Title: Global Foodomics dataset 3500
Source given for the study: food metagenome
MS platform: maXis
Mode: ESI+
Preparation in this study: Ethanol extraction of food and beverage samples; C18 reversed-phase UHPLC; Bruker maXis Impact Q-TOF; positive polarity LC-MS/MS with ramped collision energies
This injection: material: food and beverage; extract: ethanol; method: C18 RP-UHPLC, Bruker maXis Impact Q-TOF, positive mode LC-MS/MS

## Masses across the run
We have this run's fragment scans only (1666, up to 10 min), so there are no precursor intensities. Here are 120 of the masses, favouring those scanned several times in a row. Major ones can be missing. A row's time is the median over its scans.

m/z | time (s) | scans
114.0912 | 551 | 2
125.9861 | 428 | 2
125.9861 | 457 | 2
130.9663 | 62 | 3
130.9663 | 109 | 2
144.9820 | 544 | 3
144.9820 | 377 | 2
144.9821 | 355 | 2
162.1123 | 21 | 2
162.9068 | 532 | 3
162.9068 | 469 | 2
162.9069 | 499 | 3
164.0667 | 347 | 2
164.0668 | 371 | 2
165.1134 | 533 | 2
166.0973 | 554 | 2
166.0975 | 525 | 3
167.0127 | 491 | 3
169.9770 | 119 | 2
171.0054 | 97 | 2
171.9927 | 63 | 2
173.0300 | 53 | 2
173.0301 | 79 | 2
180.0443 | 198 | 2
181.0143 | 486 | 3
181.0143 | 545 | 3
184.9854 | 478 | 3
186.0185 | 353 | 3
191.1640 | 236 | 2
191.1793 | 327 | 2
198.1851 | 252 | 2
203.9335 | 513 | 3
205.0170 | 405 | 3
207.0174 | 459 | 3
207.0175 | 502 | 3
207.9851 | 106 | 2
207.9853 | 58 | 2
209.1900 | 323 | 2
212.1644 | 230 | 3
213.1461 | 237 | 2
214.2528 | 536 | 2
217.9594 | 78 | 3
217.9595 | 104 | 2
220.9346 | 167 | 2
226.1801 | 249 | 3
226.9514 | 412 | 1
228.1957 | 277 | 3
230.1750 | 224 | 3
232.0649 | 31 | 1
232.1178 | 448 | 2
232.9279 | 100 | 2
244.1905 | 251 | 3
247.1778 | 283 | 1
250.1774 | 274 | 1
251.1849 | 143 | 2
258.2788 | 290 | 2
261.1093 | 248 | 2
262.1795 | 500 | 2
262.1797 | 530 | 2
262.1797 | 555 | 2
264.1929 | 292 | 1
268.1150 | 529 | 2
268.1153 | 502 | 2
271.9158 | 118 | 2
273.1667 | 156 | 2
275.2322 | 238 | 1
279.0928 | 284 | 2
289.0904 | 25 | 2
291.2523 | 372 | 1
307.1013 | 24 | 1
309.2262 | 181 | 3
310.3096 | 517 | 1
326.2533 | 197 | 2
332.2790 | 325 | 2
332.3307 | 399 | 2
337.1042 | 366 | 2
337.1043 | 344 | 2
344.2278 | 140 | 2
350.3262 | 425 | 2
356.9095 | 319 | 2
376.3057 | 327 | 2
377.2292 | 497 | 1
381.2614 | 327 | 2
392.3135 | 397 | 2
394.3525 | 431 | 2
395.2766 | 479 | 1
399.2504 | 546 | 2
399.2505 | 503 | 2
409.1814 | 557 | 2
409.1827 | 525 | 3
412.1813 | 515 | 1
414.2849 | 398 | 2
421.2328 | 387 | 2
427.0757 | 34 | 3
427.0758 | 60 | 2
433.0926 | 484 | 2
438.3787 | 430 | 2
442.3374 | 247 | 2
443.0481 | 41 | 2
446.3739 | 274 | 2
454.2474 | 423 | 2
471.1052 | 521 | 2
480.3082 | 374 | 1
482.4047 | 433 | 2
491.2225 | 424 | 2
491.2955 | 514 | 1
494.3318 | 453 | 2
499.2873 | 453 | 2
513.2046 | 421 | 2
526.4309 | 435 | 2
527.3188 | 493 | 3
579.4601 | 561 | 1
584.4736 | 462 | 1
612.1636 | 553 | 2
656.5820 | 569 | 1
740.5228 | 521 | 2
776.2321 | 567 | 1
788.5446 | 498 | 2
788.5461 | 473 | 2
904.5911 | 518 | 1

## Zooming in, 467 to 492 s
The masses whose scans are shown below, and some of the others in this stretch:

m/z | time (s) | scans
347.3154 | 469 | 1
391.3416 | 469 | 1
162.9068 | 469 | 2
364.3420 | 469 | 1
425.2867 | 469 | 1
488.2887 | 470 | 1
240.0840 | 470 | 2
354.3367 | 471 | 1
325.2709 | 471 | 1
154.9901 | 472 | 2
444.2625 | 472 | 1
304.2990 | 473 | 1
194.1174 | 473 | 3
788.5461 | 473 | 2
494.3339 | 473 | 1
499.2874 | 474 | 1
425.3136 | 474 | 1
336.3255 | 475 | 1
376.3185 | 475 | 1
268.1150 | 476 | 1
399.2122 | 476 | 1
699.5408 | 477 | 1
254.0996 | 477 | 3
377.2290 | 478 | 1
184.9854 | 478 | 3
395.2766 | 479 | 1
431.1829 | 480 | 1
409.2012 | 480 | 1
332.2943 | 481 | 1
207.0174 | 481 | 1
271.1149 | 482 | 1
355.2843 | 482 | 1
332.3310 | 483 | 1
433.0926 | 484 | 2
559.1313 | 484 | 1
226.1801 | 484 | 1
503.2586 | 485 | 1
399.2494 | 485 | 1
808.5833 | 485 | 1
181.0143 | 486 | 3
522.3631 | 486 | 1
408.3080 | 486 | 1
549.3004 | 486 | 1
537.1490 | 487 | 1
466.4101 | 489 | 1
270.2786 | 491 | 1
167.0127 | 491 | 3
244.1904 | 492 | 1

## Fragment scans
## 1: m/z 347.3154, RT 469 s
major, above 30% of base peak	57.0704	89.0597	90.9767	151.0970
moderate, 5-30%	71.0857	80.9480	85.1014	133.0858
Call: Tentatively 2-[2-(2-tetradecoxyethoxy)ethoxy]ethanol, CCCCCCCCCCCCCCOCCOCCOCCO or a related isomer (C20H42O4, [M+H]+). Likely class: Organooxygen compounds.
Fragment ions: m/z 151.0970 C6H15O4+; m/z 85.1014 C6H13+; m/z 71.0857 C5H11+; m/z 57.0704 C4H9+

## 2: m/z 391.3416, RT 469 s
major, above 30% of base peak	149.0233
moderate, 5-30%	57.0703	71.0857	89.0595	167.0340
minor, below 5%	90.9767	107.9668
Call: Best ion formula, uncertain: C22H47O5+.

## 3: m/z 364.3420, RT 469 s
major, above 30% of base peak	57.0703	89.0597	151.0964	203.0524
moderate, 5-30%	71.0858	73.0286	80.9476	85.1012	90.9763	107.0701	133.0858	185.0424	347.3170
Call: Comes out with scan 1, and the two masses fit one molecule, C20H42O4, as [M+H]+ there and [M+NH4]+ here. Tentatively 2-[2-(2-tetradecoxyethoxy)ethoxy]ethanol, CCCCCCCCCCCCCCOCCOCCOCCO or a related isomer (C20H42O4, [M+NH4]+).
Fragment ions: m/z 347.3170 C20H43O4+ (loss of NH3); m/z 151.0964 C6H15O4+; m/z 107.0701 C4H11O3+; m/z 85.1012 C6H13+; m/z 73.0286 C3H5O2+; m/z 71.0858 C5H11+; m/z 57.0703 C4H9+

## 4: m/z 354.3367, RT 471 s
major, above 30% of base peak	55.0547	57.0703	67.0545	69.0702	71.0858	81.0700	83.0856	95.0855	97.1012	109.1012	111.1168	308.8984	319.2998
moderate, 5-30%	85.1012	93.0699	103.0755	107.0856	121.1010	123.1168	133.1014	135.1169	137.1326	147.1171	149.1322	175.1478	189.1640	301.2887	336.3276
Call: Composition C22H44NO2+; not identified further.
Fragment ions: m/z 336.3276 C22H42NO+ (loss of H2O); m/z 319.2998 C22H39O+ (loss of H2O + NH3); m/z 301.2887 C22H37+ (loss of 2 H2O + NH3); m/z 189.1640 C14H21+; m/z 175.1478 C13H19+; m/z 149.1322 C11H17+; m/z 147.1171 C11H15+; m/z 137.1326 C10H17+; m/z 135.1169 C10H15+; m/z 133.1014 C10H13+; m/z 123.1168 C9H15+; m/z 121.1010 C9H13+; m/z 111.1168 C8H15+; m/z 109.1012 C8H13+; m/z 107.0856 C8H11+; m/z 103.0755 C5H11O2+; m/z 97.1012 C7H13+; m/z 95.0855 C7H11+; m/z 93.0699 C7H9+; m/z 85.1012 C6H13+; m/z 83.0856 C6H11+; m/z 81.0700 C6H9+; m/z 71.0858 C5H11+; m/z 69.0702 C5H9+; m/z 67.0545 C5H7+; m/z 57.0703 C4H9+; m/z 55.0547 C4H7+

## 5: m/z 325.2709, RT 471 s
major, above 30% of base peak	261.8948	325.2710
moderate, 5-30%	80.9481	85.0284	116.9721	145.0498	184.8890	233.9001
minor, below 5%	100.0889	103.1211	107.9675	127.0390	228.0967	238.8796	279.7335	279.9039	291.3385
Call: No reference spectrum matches. No formula scored well. By mass alone: 85.0284 C4H5O2+.

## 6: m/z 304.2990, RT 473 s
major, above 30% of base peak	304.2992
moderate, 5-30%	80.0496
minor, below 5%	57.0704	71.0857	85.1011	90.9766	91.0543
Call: Tentatively Benzododecinium, CCCCCCCCCCCC[N+](C)(C)Cc1ccccc1 or a related isomer (C21H38N, [M]+).
Fragment ions: m/z 304.2992 precursor; m/z 91.0543 C7H7+; m/z 85.1011 C6H13+; m/z 80.0496 C5H6N+; m/z 71.0857 C5H11+; m/z 57.0704 C4H9+

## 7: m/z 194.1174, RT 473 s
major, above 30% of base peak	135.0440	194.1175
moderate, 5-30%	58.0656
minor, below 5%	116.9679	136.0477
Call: [M]+ of C11H16NO2; best candidate, uncertain: (4-carboxyphenyl)methyl-trimethylazanium, C[N+](C)(C)Cc1ccc(C(=O)O)cc1.
Fragment ions: m/z 194.1175 precursor; m/z 135.0440 C8H7O2+ (loss of C3H9N); m/z 58.0656 C3H8N+
Possible structures for C11H16NO2 [M]+ (probability): (4-carboxyphenyl)methyl-trimethylazanium, C[N+](C)(C)Cc1ccc(C(=O)O)cc1, p=58%; (3-carboxyphenyl)methyl-trimethylazanium, C[N+](C)(C)Cc1cccc(C(=O)O)c1, p=6%; none of these, p=36%

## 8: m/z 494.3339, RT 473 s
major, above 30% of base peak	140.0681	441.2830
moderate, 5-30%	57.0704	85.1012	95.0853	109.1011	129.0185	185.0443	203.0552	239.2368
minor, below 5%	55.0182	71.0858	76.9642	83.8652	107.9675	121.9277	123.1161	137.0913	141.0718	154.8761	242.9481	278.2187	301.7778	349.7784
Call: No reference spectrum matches. No formula scored well. By mass alone: 129.0185 C5H5O4+, 109.1011 C8H13+, 95.0853 C7H11+, 85.1012 C6H13+, 57.0704 C4H9+.

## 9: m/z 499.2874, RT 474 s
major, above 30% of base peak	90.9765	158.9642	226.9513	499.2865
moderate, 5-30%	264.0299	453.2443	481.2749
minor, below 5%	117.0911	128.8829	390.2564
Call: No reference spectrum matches. No formula scored well. Mass differences fit C2H6O to 453.2443. By mass alone: 117.0911 C6H13O2+.

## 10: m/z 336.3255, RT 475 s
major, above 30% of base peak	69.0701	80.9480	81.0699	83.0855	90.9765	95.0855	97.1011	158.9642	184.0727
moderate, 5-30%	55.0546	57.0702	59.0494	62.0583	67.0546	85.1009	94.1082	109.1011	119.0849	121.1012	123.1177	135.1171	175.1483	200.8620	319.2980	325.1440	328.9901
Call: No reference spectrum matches. No formula scored well. Mass differences fit NH3 to 319.2980. By mass alone: 135.1171 C10H15+, 121.1012 C9H13+, 119.0849 C9H11+, 109.1011 C8H13+, 97.1011 C7H13+, 95.0855 C7H11+, 85.1009 C6H13+, 83.0855 C6H11+, 81.0699 C6H9+, 69.0701 C5H9+, 67.0546 C5H7+, 59.0494 C3H7O+, 57.0702 C4H9+, 55.0546 C4H7+.

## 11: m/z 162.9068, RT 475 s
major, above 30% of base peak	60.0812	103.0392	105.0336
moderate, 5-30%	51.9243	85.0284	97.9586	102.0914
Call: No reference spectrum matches. No formula scored well.

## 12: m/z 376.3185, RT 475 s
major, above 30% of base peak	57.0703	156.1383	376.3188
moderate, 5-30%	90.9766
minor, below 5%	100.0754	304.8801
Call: Composition C22H43NNaO2+; not identified further. Another ion of the same compound would help confirm this.
Fragment ions: m/z 376.3188 precursor; m/z 156.1383 C9H18NO+; m/z 100.0754 C5H10NO+; m/z 57.0703 C4H9+

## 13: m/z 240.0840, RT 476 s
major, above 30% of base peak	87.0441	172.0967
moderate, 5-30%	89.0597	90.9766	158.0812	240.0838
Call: Best ion formula, uncertain: C9H15NNaO5+. Another ion of the same compound would help confirm this.
Fragment ions: m/z 240.0838 precursor; m/z 172.0967 C8H14NO3+ (loss of CHNaO2); m/z 158.0812 C7H12NO3+ (loss of C2H3NaO2); m/z 89.0597 C4H9O2+; m/z 87.0441 C4H7O2+

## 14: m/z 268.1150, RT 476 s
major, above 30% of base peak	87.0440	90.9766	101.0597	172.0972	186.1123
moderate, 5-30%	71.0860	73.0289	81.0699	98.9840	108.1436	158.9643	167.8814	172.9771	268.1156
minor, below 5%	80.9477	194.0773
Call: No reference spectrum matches. No formula scored well. By mass alone: 172.0972 C8H14NO3+, 101.0597 C5H9O2+, 87.0440 C4H7O2+, 81.0699 C6H9+, 73.0289 C3H5O2+, 71.0860 C5H11+.

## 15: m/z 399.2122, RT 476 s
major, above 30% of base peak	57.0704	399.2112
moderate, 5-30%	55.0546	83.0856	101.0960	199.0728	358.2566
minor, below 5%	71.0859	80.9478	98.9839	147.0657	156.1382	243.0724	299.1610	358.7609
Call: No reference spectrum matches. No formula scored well. By mass alone: 156.1382 C9H18NO+, 101.0960 C6H13O+, 83.0856 C6H11+, 71.0859 C5H11+, 57.0704 C4H9+, 55.0546 C4H7+.

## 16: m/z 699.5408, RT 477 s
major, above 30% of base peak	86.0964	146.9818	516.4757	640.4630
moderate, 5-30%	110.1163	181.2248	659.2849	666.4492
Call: [M+Na]+ of SM 32:0;O2, C37H77N2O6P.
Fragment ions: m/z 146.9818 C2H5NaO4P+; m/z 86.0964 C5H12N+

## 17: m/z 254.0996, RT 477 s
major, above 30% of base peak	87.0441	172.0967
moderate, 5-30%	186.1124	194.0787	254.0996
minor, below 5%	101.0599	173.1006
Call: [M+Na]+ of C10H17NO5; best candidate, uncertain: 2-[acetyl(2-acetyloxyethyl)amino]ethyl acetate, CC(=O)OCCN(CCOC(C)=O)C(C)=O. Likely class: Carboxylic acids and derivatives.
Fragment ions: m/z 254.0996 precursor; m/z 194.0787 C8H13NNaO3+ (loss of C2H4O2); m/z 186.1124 C9H16NO3+ (loss of CHNaO2); m/z 172.0967 C8H14NO3+ (loss of C2H3NaO2); m/z 101.0599 C5H9O2+; m/z 87.0441 C4H7O2+
Possible structures for C10H17NO5 [M+Na]+ (probability): 2-[acetyl(2-acetyloxyethyl)amino]ethyl acetate, CC(=O)OCCN(CCOC(C)=O)C(C)=O, p=65%; none of these, p=35%

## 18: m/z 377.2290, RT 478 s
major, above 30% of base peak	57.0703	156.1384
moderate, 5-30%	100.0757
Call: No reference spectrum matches. No formula scored well. By mass alone: 156.1384 C9H18NO+, 100.0757 C5H10NO+, 57.0703 C4H9+.

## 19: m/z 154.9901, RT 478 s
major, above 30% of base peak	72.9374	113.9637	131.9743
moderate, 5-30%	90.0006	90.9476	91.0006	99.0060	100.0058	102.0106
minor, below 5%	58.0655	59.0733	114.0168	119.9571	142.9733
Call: Probably not a sample metabolite as such: iron adduct ion, FeC4H7N2O+.

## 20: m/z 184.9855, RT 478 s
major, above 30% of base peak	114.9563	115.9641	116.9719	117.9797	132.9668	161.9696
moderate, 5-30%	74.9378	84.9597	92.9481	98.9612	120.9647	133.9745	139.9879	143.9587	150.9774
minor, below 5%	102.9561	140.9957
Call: Likely inorganic or metal-containing ion.

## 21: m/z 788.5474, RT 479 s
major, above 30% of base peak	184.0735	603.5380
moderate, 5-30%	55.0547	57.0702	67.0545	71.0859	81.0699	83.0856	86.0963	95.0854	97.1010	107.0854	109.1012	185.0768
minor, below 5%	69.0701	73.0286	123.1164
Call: Level 3: PS 36:2 | C42H78NO10P | [M+H]+.
Fragment ions: m/z 123.1164 C9H15+; m/z 109.1012 C8H13+; m/z 107.0854 C8H11+; m/z 97.1010 C7H13+; m/z 95.0854 C7H11+; m/z 83.0856 C6H11+; m/z 81.0699 C6H9+; m/z 73.0286 C3H5O2+; m/z 71.0859 C5H11+; m/z 69.0701 C5H9+; m/z 67.0545 C5H7+; m/z 57.0702 C4H9+; m/z 55.0547 C4H7+

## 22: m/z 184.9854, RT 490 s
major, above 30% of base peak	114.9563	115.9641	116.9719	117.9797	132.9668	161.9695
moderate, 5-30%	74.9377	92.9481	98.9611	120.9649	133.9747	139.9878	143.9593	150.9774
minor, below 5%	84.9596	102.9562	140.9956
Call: Likely inorganic or metal-containing ion.

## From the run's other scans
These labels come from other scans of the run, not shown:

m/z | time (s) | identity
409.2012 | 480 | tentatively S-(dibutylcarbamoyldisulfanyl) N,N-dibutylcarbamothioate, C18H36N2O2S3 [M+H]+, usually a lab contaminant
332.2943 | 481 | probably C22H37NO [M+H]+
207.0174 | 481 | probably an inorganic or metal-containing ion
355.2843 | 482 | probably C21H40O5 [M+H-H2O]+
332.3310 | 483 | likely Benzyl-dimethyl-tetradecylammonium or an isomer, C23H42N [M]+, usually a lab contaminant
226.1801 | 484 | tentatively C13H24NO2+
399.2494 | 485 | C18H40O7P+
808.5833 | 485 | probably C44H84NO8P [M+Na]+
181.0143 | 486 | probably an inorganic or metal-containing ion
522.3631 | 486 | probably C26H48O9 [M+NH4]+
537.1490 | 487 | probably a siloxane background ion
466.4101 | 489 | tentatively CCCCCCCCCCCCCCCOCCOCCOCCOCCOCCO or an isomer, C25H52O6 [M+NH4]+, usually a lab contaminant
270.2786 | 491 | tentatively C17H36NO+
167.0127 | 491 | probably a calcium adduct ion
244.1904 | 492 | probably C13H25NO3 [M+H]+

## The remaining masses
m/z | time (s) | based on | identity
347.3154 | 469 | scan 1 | tentatively 2-[2-(2-tetradecoxyethoxy)ethoxy]ethanol or an isomer, C20H42O4 [M+H]+, usually a lab contaminant
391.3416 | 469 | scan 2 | tentatively C22H47O5+
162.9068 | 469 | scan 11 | unassigned
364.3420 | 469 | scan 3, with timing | probably [M+NH4]+ of the molecule that gives 347.3154 (tentatively 2-[2-(2-tetradecoxyethoxy)ethoxy]ethanol or an isomer), usually a lab contaminant
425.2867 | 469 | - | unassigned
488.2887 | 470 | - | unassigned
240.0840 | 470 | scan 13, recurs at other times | tentatively C9H15NNaO5+ (perhaps background, or a peak's tail)
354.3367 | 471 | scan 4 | C22H44NO2+
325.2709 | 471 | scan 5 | unassigned
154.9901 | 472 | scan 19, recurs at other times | probably an iron adduct ion (perhaps background, or a peak's tail)
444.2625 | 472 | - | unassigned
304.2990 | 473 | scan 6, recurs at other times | tentatively Benzododecinium or an isomer, C21H38N [M]+, usually a lab contaminant (perhaps background, or a peak's tail)
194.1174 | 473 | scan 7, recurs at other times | tentatively (4-carboxyphenyl)methyl-trimethylazanium, C11H16NO2 [M]+, usually a lab contaminant (perhaps background, or a peak's tail)
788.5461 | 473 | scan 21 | PS 36:2, C42H78NO10P [M+H]+
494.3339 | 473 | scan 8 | unassigned
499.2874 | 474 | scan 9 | unassigned
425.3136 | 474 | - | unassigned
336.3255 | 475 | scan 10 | unassigned
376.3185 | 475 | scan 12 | probably C22H43NNaO2+
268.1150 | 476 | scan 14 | unassigned
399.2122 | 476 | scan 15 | unassigned
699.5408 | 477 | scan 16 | SM 32:0;O2, C37H77N2O6P [M+Na]+
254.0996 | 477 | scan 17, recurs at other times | tentatively 2-[acetyl(2-acetyloxyethyl)amino]ethyl acetate, C10H17NO5 [M+Na]+, usually a lab contaminant (perhaps background, or a peak's tail)
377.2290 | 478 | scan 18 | unassigned
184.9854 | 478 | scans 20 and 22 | probably an inorganic or metal-containing ion
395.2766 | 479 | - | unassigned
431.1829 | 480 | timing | probably [M+Na]+ of the molecule that gives 409.2012 (C18H36N2O2S3), usually a lab contaminant
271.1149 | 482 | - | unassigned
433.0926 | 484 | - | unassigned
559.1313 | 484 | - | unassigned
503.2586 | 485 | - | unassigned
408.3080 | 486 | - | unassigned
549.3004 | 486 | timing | probably [M+2Na-H]+ of the molecule that gives 522.3631 (C26H48O9)

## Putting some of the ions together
- At 469 s, 2 masses probably come from one molecule, tentatively 2-[2-(2-tetradecoxyethoxy)ethoxy]ethanol or an isomer (C20H42O4), usually a lab contaminant: 347.3154 [M+H]+ and 364.3420 [M+NH4]+.
- At 480 s, 2 masses probably come from one molecule, tentatively S-(dibutylcarbamoyldisulfanyl) N,N-dibutylcarbamothioate (C18H36N2O2S3), usually a lab contaminant: 409.2012 [M+H]+ and 431.1829 [M+Na]+.
- At 486 s, 2 masses probably come from one molecule, C26H48O9: 522.3631 [M+NH4]+ and 549.3004 [M+2Na-H]+.